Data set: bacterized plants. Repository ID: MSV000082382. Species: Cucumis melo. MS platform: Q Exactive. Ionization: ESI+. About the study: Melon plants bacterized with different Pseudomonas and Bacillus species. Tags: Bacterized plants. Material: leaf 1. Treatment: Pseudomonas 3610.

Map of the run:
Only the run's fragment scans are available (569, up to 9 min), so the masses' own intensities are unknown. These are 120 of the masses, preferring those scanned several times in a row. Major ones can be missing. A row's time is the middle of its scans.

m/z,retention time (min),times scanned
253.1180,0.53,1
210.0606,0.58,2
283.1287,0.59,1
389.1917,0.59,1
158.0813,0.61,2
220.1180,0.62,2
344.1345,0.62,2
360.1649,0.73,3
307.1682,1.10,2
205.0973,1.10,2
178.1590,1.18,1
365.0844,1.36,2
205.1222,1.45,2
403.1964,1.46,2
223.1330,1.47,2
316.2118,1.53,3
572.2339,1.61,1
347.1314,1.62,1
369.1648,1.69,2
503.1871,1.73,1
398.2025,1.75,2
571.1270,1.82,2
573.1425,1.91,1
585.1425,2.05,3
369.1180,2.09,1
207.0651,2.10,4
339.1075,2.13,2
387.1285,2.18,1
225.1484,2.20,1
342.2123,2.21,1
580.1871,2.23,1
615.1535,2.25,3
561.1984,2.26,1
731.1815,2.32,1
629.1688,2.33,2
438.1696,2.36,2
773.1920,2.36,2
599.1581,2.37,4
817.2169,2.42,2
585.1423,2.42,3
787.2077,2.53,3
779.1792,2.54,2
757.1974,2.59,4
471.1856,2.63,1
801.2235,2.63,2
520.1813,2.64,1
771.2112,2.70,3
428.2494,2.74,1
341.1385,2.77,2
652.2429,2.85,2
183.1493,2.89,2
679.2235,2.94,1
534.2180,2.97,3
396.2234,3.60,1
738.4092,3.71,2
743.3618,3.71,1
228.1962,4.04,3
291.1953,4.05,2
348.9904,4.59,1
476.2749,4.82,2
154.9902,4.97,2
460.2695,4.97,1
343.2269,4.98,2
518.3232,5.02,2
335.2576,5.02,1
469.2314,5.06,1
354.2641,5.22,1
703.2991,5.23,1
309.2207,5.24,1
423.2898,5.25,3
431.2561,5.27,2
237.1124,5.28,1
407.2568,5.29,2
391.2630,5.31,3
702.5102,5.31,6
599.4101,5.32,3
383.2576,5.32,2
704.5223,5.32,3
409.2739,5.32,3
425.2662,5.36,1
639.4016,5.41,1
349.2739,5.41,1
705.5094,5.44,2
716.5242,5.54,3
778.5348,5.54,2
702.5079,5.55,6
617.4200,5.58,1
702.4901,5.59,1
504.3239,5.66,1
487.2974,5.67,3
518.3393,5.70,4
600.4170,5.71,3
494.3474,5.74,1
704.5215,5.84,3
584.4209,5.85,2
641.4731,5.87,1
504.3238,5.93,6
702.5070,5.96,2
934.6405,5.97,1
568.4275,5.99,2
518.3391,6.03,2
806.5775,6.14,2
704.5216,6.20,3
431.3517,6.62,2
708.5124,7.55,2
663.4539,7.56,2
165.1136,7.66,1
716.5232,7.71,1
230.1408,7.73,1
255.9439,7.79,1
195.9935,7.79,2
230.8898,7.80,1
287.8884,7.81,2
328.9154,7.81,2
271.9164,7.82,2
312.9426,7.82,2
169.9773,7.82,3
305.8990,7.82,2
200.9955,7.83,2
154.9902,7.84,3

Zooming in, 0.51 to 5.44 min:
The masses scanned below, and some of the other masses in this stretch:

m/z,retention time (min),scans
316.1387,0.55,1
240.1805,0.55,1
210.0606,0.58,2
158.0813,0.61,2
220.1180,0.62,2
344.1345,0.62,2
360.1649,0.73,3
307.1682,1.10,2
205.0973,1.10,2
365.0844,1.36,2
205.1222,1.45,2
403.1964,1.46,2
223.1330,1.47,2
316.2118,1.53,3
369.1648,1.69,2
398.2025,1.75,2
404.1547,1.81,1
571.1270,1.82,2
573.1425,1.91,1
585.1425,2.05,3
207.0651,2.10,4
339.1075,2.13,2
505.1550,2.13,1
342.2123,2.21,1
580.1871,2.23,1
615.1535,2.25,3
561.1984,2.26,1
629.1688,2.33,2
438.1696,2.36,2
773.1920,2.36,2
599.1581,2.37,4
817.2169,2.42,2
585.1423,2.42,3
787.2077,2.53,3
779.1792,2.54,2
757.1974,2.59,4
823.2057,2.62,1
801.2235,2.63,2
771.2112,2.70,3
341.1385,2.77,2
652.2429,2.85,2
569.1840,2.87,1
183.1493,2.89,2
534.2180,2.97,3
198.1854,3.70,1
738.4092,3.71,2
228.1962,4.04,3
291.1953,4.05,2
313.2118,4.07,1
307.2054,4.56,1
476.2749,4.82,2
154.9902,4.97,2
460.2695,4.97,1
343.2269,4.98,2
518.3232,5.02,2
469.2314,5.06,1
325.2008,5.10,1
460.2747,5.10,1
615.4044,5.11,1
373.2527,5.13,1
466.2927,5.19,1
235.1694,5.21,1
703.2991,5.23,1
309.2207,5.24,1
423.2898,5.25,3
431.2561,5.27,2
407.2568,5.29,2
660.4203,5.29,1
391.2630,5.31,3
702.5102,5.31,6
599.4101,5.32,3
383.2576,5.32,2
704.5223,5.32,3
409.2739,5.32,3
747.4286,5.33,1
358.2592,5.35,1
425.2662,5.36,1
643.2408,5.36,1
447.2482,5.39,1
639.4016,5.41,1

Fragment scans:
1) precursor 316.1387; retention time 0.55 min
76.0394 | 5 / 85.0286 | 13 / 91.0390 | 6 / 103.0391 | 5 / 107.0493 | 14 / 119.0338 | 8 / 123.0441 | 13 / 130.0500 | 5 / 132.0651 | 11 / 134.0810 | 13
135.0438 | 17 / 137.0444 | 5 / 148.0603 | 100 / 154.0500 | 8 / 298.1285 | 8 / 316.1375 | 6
Level 4: C14H21NO7 | [M+H]+.
Peaks: 316.1375 precursor; 298.1285 C14H20NO6+ loss of H2O; 154.0500 C7H8NO3+; 148.0603 C5H10NO4+; 137.0444 C4H9O5+; 135.0438 C8H7O2+; 134.0810 C5H12NO3+; 132.0651 C5H10NO3+; 130.0500 C5H8NO3+; 123.0441 C7H7O2+; 119.0338 C4H7O4+; 107.0493 C7H7O+; 103.0391 C4H7O3+; 91.0390 C3H7O3+; 85.0286 C4H5O2+; 76.0394 C2H6NO2+

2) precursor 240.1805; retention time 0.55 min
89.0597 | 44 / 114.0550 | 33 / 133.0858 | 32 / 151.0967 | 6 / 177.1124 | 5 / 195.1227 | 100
Ion formula C10H26NO5+; adduct and structure open. Confidence 0.99. Likely class: Organooxygen compounds.
Peaks: 195.1227 C8H19O5+ loss of C2H7N; 177.1124 C8H17O4+; 151.0967 C6H15O4+ loss of C4H11NO; 89.0597 C4H9O2+

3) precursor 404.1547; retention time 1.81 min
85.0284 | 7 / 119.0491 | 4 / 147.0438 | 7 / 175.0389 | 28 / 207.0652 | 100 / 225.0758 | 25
C17H26NO10+; most likely C17H22O10 as [M+NH4]+. No structure assigned. Confidence 1.00. Likely class: Organooxygen compounds.
Possible structures for C17H22O10 [M+NH4]+ (probability): Sinapic acid O-glucoside, COc1cc(C=CC(=O)O)cc(OC)c1OC1OC(CO)C(O)C(O)C1O: 0.44; Sinapoylhexoside, COc1cc(C=CC(=O)OC2OC(CO)C(O)C(O)C2O)cc(OC)c1O: 0.40; none of these: 0.16
Peaks: 225.0758 C11H13O5+; 207.0652 C11H11O4+; 175.0389 C10H7O3+; 147.0438 C9H7O2+; 119.0491 C8H7O+; 85.0284 C4H5O2+

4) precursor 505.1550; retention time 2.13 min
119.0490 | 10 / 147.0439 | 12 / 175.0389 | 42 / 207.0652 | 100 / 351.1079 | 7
Ion formula C21H29O14+; adduct and structure open. Confidence 1.00. Likely class: Fatty Acyls.
Peaks: 351.1079 C17H19O8+; 207.0652 C11H11O4+; 175.0389 C10H7O3+; 147.0439 C9H7O2+; 119.0490 C8H7O+

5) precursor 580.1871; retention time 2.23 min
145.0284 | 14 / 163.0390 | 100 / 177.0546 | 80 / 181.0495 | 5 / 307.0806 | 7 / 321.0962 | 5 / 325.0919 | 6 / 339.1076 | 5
Best ion formula, uncertain: C23H34NO16+. Another ion of the same compound would help confirm this. Confidence 0.74.
Peaks: 339.1076 C16H19O8+; 325.0919 C15H17O8+; 321.0962 C16H17O7+; 307.0806 C15H15O7+; 181.0495 C9H9O4+; 177.0546 C10H9O3+; 163.0390 C9H7O3+; 145.0284 C9H5O2+

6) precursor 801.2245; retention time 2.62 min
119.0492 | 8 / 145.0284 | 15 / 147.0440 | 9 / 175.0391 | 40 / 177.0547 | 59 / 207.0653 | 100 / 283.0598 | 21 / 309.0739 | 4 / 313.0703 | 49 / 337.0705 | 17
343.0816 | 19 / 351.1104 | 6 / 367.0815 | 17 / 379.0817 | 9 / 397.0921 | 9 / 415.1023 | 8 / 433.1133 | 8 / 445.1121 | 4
Tentatively 6'''-O-Sinapoylsaponarin, COc1cc(C=CC(=O)OCC2OC(Oc3cc4oc(-c5ccc(O)cc5)cc(=O)c4c(O)c3C3OC(CO)C(O)C(O)C3O)C(O)C(O)C2O)cc(OC)c1O or a related isomer (C38H40O19, [M+H]+). Confidence 0.52. Likely class: Flavonoids.
Possible structures for C38H40O19 [M+H]+ (probability): 6'''-O-Sinapoylsaponarin, COc1cc(C=CC(=O)OCC2OC(Oc3cc4oc(-c5ccc(O)cc5)cc(=O)c4c(O)c3C3OC(CO)C(O)C(O)C3O)C(O)C(O)C2O)cc(OC)c1O: 0.15; 2''-O-(6-sinapoylglucosyl)isovitexin, COc1cc(C=CC(=O)OCC2OC(OC3C(c4c(O)cc5oc(-c6ccc(O)cc6)cc(=O)c5c4O)OC(CO)C(O)C3O)C(O)C(O)C2O)cc(OC)c1O: 0.09; none of these: 0.76
Peaks: 445.1121 C22H21O10+; 433.1133 C21H21O10+; 415.1023 C21H19O9+; 397.0921 C21H17O8+; 379.0817 C21H15O7+; 367.0815 C20H15O7+; 343.0816 C18H15O7+; 337.0705 C19H13O6+; 313.0703 C17H13O6+; 283.0598 C16H11O5+; 207.0653 C11H11O4+; 177.0547 C10H9O3+; 175.0391 C10H7O3+; 147.0440 C9H7O2+; 145.0284 C9H5O2+; 119.0492 C8H7O+

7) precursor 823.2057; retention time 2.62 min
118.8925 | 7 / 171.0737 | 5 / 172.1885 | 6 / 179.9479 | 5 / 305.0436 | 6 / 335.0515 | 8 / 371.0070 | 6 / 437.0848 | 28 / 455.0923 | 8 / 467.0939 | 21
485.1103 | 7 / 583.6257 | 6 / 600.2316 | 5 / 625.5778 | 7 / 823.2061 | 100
Appears at about the same time as scan 6, and the two masses fit one molecule, C38H40O19, as [M+H]+ there and [M+Na]+ here. So this ion is probably C38H40NaO19+.
Possible structures for C38H40O19 [M+Na]+ (probability): 6'''-O-Sinapoylsaponarin, COc1cc(C=CC(=O)OCC2OC(Oc3cc4oc(-c5ccc(O)cc5)cc(=O)c4c(O)c3C3OC(CO)C(O)C(O)C3O)C(O)C(O)C2O)cc(OC)c1O: 0.15; 2''-O-(6-sinapoylglucosyl)isovitexin, COc1cc(C=CC(=O)OCC2OC(OC3C(c4c(O)cc5oc(-c6ccc(O)cc6)cc(=O)c5c4O)OC(CO)C(O)C3O)C(O)C(O)C2O)cc(OC)c1O: 0.08; COc1cc(C=CC(=O)Oc2ccc(-c3cc(=O)c4c(O)c(C5OC(CO)C(O)C(O)C5OC5OC(CO)C(O)C(O)C5O)c(O)cc4o3)cc2)cc(OC)c1O: 0.04; none of these: 0.73
Peaks: 823.2061 precursor; 600.2316 C33H37NaO9+•; 485.1103 C15H26NaO16+; 467.0939 C22H20NaO10+; 335.0515 C17H12NaO6+

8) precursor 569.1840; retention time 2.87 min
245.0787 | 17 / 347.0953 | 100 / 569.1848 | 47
C24H34NaO14+; most likely C24H34O14 as [M+Na]+. No structure assigned. Confidence 0.99.
Peaks: 569.1848 precursor; 347.0953 C12H20NaO10+; 245.0787 C12H14NaO4+

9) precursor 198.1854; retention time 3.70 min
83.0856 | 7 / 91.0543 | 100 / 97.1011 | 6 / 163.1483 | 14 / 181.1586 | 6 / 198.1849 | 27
Ion formula C12H24NO+; adduct and structure open. Confidence 0.99.
Peaks: 198.1849 precursor; 181.1586 C12H21O+ loss of NH3; 163.1483 C12H19+ loss of H2O + NH3; 97.1011 C7H13+; 91.0543 C7H7+; 83.0856 C6H11+

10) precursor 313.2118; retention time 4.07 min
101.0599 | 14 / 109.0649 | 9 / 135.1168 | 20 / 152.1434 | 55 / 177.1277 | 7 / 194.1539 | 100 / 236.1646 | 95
Ion C16H29N2O4+; neutral C16H28N2O4, RDBE 4; structure open.
Peaks: 236.1646 C14H22NO2+ loss of C2H7NO2; 194.1539 C12H20NO+; 177.1277 C12H17O+; 152.1434 C10H18N+; 135.1168 C10H15+; 109.0649 C7H9O+; 101.0599 C5H9O2+

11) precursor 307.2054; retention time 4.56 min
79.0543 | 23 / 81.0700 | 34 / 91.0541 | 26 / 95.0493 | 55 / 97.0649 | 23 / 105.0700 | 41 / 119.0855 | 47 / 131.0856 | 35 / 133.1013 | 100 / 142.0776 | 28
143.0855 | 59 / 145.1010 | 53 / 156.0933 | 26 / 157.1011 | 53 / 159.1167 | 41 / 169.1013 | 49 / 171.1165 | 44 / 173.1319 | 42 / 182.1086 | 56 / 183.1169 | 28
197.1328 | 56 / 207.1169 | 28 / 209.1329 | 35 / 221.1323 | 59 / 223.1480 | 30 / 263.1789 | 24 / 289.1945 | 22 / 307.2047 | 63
Best ion formula, uncertain: C22H27O+. Confidence 0.81.
Peaks: 307.2047 precursor; 289.1945 C22H25+ loss of H2O; 263.1789 C20H23+ loss of C2H4O; 223.1480 C17H19+ loss of C5H8O; 221.1323 C17H17+ loss of C5H10O; 209.1329 C16H17+ loss of C6H10O; 207.1169 C16H15+; 197.1328 C15H17+; 183.1169 C14H15+; 182.1086 C14H14+•; 173.1319 C13H17+; 171.1165 C13H15+; 169.1013 C13H13+; 159.1167 C12H15+; 157.1011 C12H13+; 156.0933 C12H12+•; 145.1010 C11H13+; 143.0855 C11H11+; 142.0776 C11H10+•; 133.1013 C10H13+; 131.0856 C10H11+; 119.0855 C9H11+; 105.0700 C8H9+; 97.0649 C6H9O+; 95.0493 C6H7O+; 91.0541 C7H7+; 81.0700 C6H9+; 79.0543 C6H7+

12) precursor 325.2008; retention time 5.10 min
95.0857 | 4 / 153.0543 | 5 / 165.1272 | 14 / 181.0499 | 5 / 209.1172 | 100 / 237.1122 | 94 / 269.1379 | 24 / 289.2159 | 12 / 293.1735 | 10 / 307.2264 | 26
Best ion formula, uncertain: C18H29O5+. Confidence 0.54.
Peaks: 293.1735 C17H25O4+ loss of CH4O; 269.1379 C14H21O5+ loss of C4H8; 237.1122 C13H17O4+ loss of C5H12O; 209.1172 C12H17O3+; 181.0499 C9H9O4+; 165.1272 C11H17O+; 153.0543 C8H9O3+; 95.0857 C7H11+

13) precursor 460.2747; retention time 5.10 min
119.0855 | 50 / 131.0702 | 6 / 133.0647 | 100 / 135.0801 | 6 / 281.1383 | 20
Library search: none. No formula scored well. Small ions: 131.0702 C6H11O3+, 119.0855 C9H11+.

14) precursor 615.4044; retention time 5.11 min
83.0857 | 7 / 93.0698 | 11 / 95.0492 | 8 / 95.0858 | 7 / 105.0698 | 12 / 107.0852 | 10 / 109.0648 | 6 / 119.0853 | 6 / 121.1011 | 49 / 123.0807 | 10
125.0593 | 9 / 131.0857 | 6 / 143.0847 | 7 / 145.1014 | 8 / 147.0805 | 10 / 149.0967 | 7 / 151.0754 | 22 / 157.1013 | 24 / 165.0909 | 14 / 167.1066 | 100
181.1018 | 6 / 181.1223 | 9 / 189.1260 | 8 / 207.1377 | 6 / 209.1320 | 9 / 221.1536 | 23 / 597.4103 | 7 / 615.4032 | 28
Best ion formula, uncertain: C40H55O5+. Confidence 0.68.
Peaks: 615.4032 precursor; 221.1536 C14H21O2+; 209.1320 C16H17+; 207.1377 C13H19O2+; 181.1223 C11H17O2+; 181.1018 C14H13+; 167.1066 C10H15O2+; 165.0909 C10H13O2+; 157.1013 C12H13+; 151.0754 C9H11O2+; 149.0967 C10H13O+; 147.0805 C10H11O+; 145.1014 C11H13+; 143.0847 C11H11+; 131.0857 C10H11+; 125.0593 C7H9O2+; 123.0807 C8H11O+; 121.1011 C9H13+; 119.0853 C9H11+; 109.0648 C7H9O+; 107.0852 C8H11+; 105.0698 C8H9+; 95.0858 C7H11+; 95.0492 C6H7O+; 93.0698 C7H9+; 83.0857 C6H11+

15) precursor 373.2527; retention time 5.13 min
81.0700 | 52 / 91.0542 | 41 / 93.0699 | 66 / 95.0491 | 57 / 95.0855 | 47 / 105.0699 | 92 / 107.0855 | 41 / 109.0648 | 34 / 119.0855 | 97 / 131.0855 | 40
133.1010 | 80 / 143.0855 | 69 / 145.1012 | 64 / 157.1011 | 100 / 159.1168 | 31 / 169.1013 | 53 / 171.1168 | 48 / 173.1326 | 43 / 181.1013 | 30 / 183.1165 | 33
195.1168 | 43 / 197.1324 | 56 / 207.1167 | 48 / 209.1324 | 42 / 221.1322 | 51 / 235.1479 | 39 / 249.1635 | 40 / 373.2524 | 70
Best ion formula, uncertain: C27H33O+. Another ion of the same compound would help confirm this. Confidence 0.80.
Peaks: 373.2524 precursor; 249.1635 C19H21+; 235.1479 C18H19+; 221.1322 C17H17+; 209.1324 C16H17+; 207.1167 C16H15+; 197.1324 C15H17+; 195.1168 C15H15+; 183.1165 C14H15+; 181.1013 C14H13+; 173.1326 C13H17+; 171.1168 C13H15+; 169.1013 C13H13+; 159.1168 C12H15+; 157.1011 C12H13+; 145.1012 C11H13+; 143.0855 C11H11+; 133.1010 C10H13+; 131.0855 C10H11+; 119.0855 C9H11+; 109.0648 C7H9O+; 107.0855 C8H11+; 105.0699 C8H9+; 95.0855 C7H11+; 95.0491 C6H7O+; 93.0699 C7H9+; 91.0542 C7H7+; 81.0700 C6H9+

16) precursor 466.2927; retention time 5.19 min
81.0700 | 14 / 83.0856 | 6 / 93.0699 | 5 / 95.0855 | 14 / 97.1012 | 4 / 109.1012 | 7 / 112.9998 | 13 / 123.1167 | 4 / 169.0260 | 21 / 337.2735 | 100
Tentatively CCCCCC=CCC=CCCCCCCCC(=O)OCC(O)COP(=O)(O)OC or a related isomer (C22H41O7P, [M+NH4]+). Confidence 0.52. Likely class: Glycerophospholipids.
Peaks: 337.2735 C21H37O3+; 169.0260 C4H10O5P+; 123.1167 C9H15+; 112.9998 CH6O4P+; 109.1012 C8H13+; 97.1012 C7H13+; 95.0855 C7H11+; 93.0699 C7H9+; 83.0856 C6H11+; 81.0700 C6H9+

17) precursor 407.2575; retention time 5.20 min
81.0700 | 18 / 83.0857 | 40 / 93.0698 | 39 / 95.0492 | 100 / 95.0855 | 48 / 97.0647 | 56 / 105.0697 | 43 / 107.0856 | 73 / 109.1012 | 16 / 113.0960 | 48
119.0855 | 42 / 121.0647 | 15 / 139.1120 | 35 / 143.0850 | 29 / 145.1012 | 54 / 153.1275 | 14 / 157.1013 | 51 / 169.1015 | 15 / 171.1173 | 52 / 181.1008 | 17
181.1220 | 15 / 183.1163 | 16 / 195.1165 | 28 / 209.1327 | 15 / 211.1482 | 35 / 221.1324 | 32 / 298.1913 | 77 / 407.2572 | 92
Best ion formula, uncertain: C27H35O3+. Confidence 0.81.
Peaks: 407.2572 precursor; 221.1324 C17H17+; 211.1482 C16H19+; 209.1327 C16H17+; 195.1165 C15H15+; 183.1163 C14H15+; 181.1220 C11H17O2+; 181.1008 C14H13+; 171.1173 C13H15+; 169.1015 C13H13+; 157.1013 C12H13+; 153.1275 C10H17O+; 145.1012 C11H13+; 143.0850 C11H11+; 139.1120 C9H15O+; 121.0647 C8H9O+; 119.0855 C9H11+; 113.0960 C7H13O+; 109.1012 C8H13+; 107.0856 C8H11+; 105.0697 C8H9+; 97.0647 C6H9O+; 95.0855 C7H11+; 95.0492 C6H7O+; 93.0698 C7H9+; 83.0857 C6H11+; 81.0700 C6H9+

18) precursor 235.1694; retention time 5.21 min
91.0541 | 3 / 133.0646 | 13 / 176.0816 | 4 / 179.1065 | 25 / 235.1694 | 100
C15H23O2+; most likely C15H22O2 as [M+H]+. No structure assigned. Confidence 0.89.
Possible structures for C15H22O2 [M+H]+ (probability): butan-2-yl 4-tert-butylbenzoate, CCC(C)OC(=O)c1ccc(C(C)(C)C)cc1: 0.07; 4-methoxy-2,3,5-trimethyl-6-(3-methylbut-3-enyl)phenol, C=C(C)CCc1c(C)c(OC)c(C)c(C)c1O: 0.04; 8-ethyl-2,2,4,5-tetramethyl-3,4-dihydrochromen-7-ol, CCc1c(O)cc(C)c2c1OC(C)(C)CC2C: 0.03; none of these: 0.86
Peaks: 235.1694 precursor; 179.1065 C11H15O2+ loss of C4H8; 133.0646 C9H9O+; 91.0541 C7H7+

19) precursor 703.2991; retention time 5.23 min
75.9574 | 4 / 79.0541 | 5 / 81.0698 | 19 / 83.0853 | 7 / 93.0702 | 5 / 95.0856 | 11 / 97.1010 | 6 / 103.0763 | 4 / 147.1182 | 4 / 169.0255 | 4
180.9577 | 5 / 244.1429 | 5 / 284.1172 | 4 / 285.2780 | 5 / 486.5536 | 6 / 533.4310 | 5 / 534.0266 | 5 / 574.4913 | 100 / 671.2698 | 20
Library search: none. No formula scored well. Small ions: 97.1010 C7H13+, 95.0856 C7H11+, 93.0702 C7H9+, 83.0853 C6H11+, 81.0698 C6H9+, 79.0541 C6H7+.

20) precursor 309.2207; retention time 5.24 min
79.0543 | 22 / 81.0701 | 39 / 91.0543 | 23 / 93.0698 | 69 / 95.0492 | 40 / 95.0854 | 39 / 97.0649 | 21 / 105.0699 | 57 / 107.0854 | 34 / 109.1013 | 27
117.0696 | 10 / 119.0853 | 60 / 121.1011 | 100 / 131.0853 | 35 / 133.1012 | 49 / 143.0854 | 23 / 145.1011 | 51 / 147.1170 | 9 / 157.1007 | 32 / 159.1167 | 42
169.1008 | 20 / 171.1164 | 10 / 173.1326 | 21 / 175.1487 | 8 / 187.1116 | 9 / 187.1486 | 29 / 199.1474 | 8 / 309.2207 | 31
Ion formula C22H29O+; adduct and structure open. Confidence 0.97.
Possible structures (probability): CC(C=CC=C(C)C=CC1C(C)=CC(O)CC1(C)C)=CC=CC=O as [M+H-H2O]+: 0.19; CC(C=CC=C(C)C=CC=CC1=C(C)C=CCC1(C)C)=CC=O as [M+H]+: 0.11; 2,6,11,15-tetramethyloctadeca-2,4,6,8,10,12,14,16-octaenal, CC=CC(C)=CC=CC(C)=CC=CC=C(C)C=CC=C(C)C=O as [M+H]+: 0.04; none of these: 0.66
Peaks: 309.2207 precursor; 199.1474 C15H19+; 187.1486 C14H19+; 187.1116 C13H15O+; 175.1487 C13H19+; 173.1326 C13H17+; 171.1164 C13H15+; 169.1008 C13H13+; 159.1167 C12H15+; 157.1007 C12H13+; 147.1170 C11H15+; 145.1011 C11H13+; 143.0854 C11H11+; 133.1012 C10H13+; 131.0853 C10H11+; 121.1011 C9H13+; 119.0853 C9H11+; 117.0696 C9H9+; 109.1013 C8H13+; 107.0854 C8H11+; 105.0699 C8H9+; 97.0649 C6H9O+; 95.0854 C7H11+; 95.0492 C6H7O+; 93.0698 C7H9+; 91.0543 C7H7+; 81.0701 C6H9+; 79.0543 C6H7+

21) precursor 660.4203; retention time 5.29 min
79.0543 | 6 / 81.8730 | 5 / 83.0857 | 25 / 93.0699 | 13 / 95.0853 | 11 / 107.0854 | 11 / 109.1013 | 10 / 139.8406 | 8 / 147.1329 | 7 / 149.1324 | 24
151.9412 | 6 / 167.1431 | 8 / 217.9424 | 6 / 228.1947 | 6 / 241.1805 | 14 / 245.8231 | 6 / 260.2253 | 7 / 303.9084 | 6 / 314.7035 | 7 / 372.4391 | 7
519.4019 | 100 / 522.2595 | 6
Ion formula C34H63NO9P+; adduct and structure open.

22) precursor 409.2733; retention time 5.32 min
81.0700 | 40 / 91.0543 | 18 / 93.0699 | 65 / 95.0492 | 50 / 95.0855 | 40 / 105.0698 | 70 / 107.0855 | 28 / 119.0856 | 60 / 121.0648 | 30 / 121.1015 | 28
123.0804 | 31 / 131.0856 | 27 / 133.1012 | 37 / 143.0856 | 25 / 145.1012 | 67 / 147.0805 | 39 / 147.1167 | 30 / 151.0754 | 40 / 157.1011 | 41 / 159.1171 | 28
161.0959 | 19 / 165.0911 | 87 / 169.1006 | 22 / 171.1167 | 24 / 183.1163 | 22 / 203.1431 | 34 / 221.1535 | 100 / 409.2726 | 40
C27H37O3+; most likely C27H36O3 as [M+H]+. No structure assigned. Confidence 0.82.
Possible structures for C27H36O3 [M+H]+ (probability): Apo-10'-violaxanthal, CC(C=CC=O)=CC=CC=C(C)C=CC=C(C)C=CC12OC1(C)CC(O)CC2(C)C: 0.23; CC(C=CC=O)=CC=CC=C(C)C=CC=C(C)C1C=C2C(C)(C)CC(O)CC2(C)O1 (in silico): 0.05; CC(=O)CCCC(C)(C)C(=O)C=CC(C)=CC=CC(C)=CC=CC=C(C)C=CC=O: 0.03; none of these: 0.69
Peaks: 409.2726 precursor; 221.1535 C14H21O2+; 203.1431 C14H19O+; 183.1163 C14H15+; 171.1167 C13H15+; 169.1006 C13H13+; 165.0911 C10H13O2+; 161.0959 C11H13O+; 159.1171 C12H15+; 157.1011 C12H13+; 151.0754 C9H11O2+; 147.1167 C11H15+; 147.0805 C10H11O+; 145.1012 C11H13+; 143.0856 C11H11+; 133.1012 C10H13+; 131.0856 C10H11+; 123.0804 C8H11O+; 121.1015 C9H13+; 121.0648 C8H9O+; 119.0856 C9H11+; 107.0855 C8H11+; 105.0698 C8H9+; 95.0855 C7H11+; 95.0492 C6H7O+; 93.0699 C7H9+; 91.0543 C7H7+; 81.0700 C6H9+

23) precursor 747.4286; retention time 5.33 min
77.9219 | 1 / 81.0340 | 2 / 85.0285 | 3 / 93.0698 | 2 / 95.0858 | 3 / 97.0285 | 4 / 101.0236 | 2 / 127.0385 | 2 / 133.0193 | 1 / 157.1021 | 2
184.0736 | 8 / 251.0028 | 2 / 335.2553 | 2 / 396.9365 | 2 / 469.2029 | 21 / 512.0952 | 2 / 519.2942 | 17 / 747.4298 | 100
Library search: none. No formula scored well. Small ions: 101.0236 C4H5O3+, 97.0285 C5H5O2+, 95.0858 C7H11+, 93.0698 C7H9+, 85.0285 C4H5O2+, 81.0340 C5H5O+.

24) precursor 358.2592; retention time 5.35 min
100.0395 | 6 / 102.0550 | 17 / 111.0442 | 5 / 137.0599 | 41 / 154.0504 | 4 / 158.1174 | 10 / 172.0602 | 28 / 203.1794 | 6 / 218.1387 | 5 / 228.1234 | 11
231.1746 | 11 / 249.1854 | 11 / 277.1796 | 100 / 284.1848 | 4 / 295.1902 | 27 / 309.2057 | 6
Best ion formula, uncertain: C19H36NO5+. Confidence 0.62.
Peaks: 309.2057 C18H29O4+; 295.1902 C17H27O4+; 284.1848 C15H26NO4+ loss of C4H10O; 277.1796 C17H25O3+; 249.1854 C16H25O2+; 231.1746 C16H23O+; 228.1234 C11H18NO4+; 218.1387 C10H20NO4+; 172.0602 C7H10NO4+; 158.1174 C8H16NO2+; 154.0504 C7H8NO3+; 137.0599 C8H9O2+; 111.0442 C6H7O2+

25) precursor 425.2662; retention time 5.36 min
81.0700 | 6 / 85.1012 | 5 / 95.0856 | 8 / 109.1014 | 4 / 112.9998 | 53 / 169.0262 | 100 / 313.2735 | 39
Tentatively CCCCCCCCCCCCCCCC(=O)OCC(O)COP(=O)(O)OC or a related isomer (C20H41O7P, [M+H]+). Confidence 0.62. Likely class: Glycerophospholipids.
Peaks: 313.2735 C19H37O3+; 169.0262 C4H10O5P+; 112.9998 CH6O4P+; 109.1014 C8H13+; 95.0856 C7H11+; 85.1012 C6H13+; 81.0700 C6H9+

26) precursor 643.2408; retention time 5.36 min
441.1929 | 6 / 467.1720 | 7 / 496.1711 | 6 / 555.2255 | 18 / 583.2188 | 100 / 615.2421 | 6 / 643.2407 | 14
C34H35N4O9+; most likely C34H34N4O9 as [M+H]+. No structure assigned. Confidence 0.84.
Peaks: 643.2407 precursor; 583.2188 C32H31N4O7+ loss of C2H4O2; 496.1711 C25H26N3O8+; 441.1929 C26H25N4O3+

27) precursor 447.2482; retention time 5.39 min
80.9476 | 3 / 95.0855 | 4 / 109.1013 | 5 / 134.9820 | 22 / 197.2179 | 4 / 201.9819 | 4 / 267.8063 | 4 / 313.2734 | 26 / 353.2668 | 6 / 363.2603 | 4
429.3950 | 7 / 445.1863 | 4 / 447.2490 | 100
Elutes with scan 25, and the two masses fit one molecule, C20H41O7P, as [M+H]+ there and [M+Na]+ here. Tentatively CCCCCCCCCCCCCCCC(=O)OCC(O)COP(=O)(O)OC or a related isomer (C20H41O7P, [M+Na]+). Confidence 0.58. Likely class: Glycerophospholipids. A better scan would help confirm this.
Peaks: 447.2490 precursor; 353.2668 C19H38NaO4+ loss of CH3O3P; 313.2734 C19H37O3+; 134.9820 CH5NaO4P+; 109.1013 C8H13+; 95.0855 C7H11+

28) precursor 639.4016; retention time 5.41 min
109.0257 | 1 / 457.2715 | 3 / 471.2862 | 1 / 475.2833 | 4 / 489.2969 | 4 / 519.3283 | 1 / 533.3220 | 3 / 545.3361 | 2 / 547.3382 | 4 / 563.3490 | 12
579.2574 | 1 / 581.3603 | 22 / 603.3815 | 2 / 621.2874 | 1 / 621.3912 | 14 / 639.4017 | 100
C40H56NaO5+; most likely C40H56O5 as [M+Na]+. No structure assigned. Another ion of the same compound would help confirm this. Confidence 0.70.
Peaks: 639.4017 precursor; 621.3912 C40H54NaO4+ loss of H2O; 563.3490 C37H48NaO3+ loss of C3H8O2; 547.3382 C33H48NaO5+ loss of C7H8; 533.3220 C32H46NaO5+; 489.2969 C30H42NaO4+; 471.2862 C30H40NaO3+; 457.2715 C29H38NaO3+; 109.0257 C4H6NaO2+

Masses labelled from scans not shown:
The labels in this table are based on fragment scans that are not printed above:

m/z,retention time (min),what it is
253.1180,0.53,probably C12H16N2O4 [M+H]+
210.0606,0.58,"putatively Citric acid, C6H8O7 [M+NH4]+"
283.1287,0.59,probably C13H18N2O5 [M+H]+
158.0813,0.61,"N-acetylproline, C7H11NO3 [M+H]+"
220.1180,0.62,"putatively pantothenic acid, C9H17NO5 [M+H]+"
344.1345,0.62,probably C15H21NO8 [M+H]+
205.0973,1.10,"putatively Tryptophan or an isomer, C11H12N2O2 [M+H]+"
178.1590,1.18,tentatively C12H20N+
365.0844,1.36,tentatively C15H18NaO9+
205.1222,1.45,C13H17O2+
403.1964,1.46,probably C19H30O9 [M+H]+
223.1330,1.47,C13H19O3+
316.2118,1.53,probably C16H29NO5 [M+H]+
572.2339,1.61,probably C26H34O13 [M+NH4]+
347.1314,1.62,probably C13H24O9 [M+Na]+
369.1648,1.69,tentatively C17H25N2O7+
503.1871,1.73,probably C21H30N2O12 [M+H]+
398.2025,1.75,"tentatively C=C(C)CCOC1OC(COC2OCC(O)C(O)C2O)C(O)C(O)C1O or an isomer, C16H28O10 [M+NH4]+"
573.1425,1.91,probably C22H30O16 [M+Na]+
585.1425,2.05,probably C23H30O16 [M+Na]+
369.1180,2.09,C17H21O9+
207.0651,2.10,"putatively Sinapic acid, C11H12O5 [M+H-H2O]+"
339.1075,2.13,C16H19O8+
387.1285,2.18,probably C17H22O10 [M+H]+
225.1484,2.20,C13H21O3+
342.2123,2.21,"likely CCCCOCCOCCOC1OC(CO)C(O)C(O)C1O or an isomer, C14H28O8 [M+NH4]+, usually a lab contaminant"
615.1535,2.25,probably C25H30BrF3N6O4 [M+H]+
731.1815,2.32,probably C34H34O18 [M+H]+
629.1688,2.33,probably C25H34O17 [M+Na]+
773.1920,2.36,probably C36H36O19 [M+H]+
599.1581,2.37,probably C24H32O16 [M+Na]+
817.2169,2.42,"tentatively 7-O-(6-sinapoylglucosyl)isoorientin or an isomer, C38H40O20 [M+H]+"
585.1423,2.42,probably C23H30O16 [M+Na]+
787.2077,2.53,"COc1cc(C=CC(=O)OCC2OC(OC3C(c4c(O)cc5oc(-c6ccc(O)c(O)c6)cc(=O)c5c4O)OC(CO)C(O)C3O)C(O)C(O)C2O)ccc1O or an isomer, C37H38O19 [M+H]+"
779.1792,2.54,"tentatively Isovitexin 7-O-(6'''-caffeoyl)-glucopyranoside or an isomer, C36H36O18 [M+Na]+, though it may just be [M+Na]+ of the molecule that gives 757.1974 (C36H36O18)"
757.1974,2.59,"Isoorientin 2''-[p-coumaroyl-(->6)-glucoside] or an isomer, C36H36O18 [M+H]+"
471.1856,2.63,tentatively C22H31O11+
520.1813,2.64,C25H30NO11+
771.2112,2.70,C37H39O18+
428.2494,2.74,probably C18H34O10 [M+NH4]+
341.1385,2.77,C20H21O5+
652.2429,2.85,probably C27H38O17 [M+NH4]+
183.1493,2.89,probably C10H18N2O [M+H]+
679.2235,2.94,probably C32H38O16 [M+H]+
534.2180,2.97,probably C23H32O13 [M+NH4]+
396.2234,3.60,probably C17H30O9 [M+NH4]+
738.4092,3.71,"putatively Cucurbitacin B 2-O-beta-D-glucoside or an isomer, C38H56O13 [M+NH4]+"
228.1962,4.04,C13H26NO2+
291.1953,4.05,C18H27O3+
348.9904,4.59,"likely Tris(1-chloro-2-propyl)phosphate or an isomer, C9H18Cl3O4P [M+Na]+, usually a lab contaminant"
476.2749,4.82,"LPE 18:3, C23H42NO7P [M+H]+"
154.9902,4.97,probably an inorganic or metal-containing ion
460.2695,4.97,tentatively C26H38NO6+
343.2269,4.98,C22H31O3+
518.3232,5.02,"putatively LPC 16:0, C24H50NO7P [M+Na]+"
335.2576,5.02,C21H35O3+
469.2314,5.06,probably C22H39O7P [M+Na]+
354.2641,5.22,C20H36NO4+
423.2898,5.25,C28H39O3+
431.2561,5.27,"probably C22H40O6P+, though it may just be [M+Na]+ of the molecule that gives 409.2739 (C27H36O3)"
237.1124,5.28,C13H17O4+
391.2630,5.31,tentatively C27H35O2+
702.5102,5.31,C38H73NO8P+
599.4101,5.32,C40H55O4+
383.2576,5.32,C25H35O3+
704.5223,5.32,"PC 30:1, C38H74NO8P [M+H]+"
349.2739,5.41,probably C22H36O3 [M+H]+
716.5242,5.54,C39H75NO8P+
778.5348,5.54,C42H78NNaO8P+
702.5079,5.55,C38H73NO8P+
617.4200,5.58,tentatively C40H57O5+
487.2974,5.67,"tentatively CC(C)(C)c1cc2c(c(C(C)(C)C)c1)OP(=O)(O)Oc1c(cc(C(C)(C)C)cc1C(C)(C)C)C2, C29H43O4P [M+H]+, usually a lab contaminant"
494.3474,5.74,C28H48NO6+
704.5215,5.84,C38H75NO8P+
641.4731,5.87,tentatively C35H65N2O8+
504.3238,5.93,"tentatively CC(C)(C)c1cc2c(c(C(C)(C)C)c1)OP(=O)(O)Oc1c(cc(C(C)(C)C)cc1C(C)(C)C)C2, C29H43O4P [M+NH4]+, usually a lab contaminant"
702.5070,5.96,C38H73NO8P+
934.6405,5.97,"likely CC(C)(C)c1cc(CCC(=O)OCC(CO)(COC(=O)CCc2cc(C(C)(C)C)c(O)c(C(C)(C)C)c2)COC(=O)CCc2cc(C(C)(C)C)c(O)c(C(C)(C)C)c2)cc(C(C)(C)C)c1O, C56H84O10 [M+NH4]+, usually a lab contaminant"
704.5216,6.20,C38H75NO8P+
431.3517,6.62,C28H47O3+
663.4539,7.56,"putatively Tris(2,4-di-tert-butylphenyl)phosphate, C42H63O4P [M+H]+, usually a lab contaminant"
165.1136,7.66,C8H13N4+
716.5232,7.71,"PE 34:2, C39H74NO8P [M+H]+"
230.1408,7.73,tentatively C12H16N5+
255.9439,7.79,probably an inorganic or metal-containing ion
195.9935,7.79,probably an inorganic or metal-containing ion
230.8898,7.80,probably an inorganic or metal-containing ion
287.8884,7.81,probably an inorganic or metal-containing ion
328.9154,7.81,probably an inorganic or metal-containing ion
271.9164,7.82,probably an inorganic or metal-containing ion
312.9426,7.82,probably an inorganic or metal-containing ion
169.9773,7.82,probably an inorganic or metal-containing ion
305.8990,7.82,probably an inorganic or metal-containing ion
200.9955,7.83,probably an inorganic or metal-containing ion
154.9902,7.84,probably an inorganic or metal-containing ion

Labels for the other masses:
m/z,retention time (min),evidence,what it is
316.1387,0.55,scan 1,probably C14H21NO7 [M+H]+
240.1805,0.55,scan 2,C10H26NO5+
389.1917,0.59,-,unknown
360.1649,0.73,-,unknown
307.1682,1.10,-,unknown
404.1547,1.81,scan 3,probably C17H22O10 [M+NH4]+
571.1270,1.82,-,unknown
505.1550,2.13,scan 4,C21H29O14+
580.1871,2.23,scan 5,tentatively C23H34NO16+
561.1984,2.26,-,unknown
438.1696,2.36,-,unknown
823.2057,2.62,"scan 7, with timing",probably [M+Na]+ of the molecule that gives 801.2235 (tentatively 6'''-O-Sinapoylsaponarin or an isomer)
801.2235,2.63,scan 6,"tentatively 6'''-O-Sinapoylsaponarin or an isomer, C38H40O19 [M+H]+"
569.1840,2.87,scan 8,probably C24H34O14 [M+Na]+
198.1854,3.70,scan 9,C12H24NO+
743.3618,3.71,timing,probably [M+Na]+ of the molecule that gives 738.4092 (putatively Cucurbitacin B 2-O-beta-D-glucoside or an isomer)
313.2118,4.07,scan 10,C16H29N2O4+
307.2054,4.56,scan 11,tentatively C22H27O+
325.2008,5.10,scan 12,tentatively C18H29O5+
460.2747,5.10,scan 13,unknown
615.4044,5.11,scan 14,tentatively C40H55O5+
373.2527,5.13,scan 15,tentatively C27H33O+
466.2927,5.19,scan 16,"tentatively CCCCCC=CCC=CCCCCCCCC(=O)OCC(O)COP(=O)(O)OC or an isomer, C22H41O7P [M+NH4]+"
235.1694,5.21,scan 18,probably C15H22O2 [M+H]+
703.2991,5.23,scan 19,unknown
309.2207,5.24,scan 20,C22H29O+
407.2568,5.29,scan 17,tentatively C27H35O3+
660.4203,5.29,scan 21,probably C34H63NO9P+
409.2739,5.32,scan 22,probably C27H36O3 [M+H]+
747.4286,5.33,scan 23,unknown
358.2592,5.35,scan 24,tentatively C19H36NO5+
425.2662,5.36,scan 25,"tentatively CCCCCCCCCCCCCCCC(=O)OCC(O)COP(=O)(O)OC or an isomer, C20H41O7P [M+H]+"
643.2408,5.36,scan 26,probably C34H34N4O9 [M+H]+
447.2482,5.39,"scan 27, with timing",probably [M+Na]+ of the molecule that gives 425.2662 (tentatively CCCCCCCCCCCCCCCC(=O)OCC(O)COP(=O)(O)OC or an isomer)
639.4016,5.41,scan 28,probably C40H56O5 [M+Na]+
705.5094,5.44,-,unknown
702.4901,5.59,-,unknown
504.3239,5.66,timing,"probably [M+NH4]+ of the molecule that gives 487.2974 (C29H43O4P), usually a lab contaminant"
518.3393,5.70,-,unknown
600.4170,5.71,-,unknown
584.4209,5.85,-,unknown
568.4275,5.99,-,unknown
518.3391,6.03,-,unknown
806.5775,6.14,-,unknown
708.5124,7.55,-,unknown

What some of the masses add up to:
- At 2.63 min, 2 masses probably come from one molecule, tentatively 6'''-O-Sinapoylsaponarin or an isomer (C38H40O19): 801.2235 [M+H]+ and 823.2057 [M+Na]+.
- At 3.71 min, 2 masses probably come from one molecule, putatively Cucurbitacin B 2-O-beta-D-glucoside or an isomer (C38H56O13): 738.4092 [M+NH4]+ and 743.3618 [M+Na]+.
- At 5.36 min, 2 masses probably come from one molecule, tentatively CCCCCCCCCCCCCCCC(=O)OCC(O)COP(=O)(O)OC or an isomer (C20H41O7P): 425.2662 [M+H]+ and 447.2482 [M+Na]+.
- At 5.67 min, 2 masses probably come from one molecule, tentatively CC(C)(C)c1cc2c(c(C(C)(C)C)c1)OP(=O)(O)Oc1c(cc(C(C)(C)C)cc1C(C)(C)C)C2 (C29H43O4P), usually a lab contaminant: 487.2974 [M+H]+ and 504.3239 [M+NH4]+.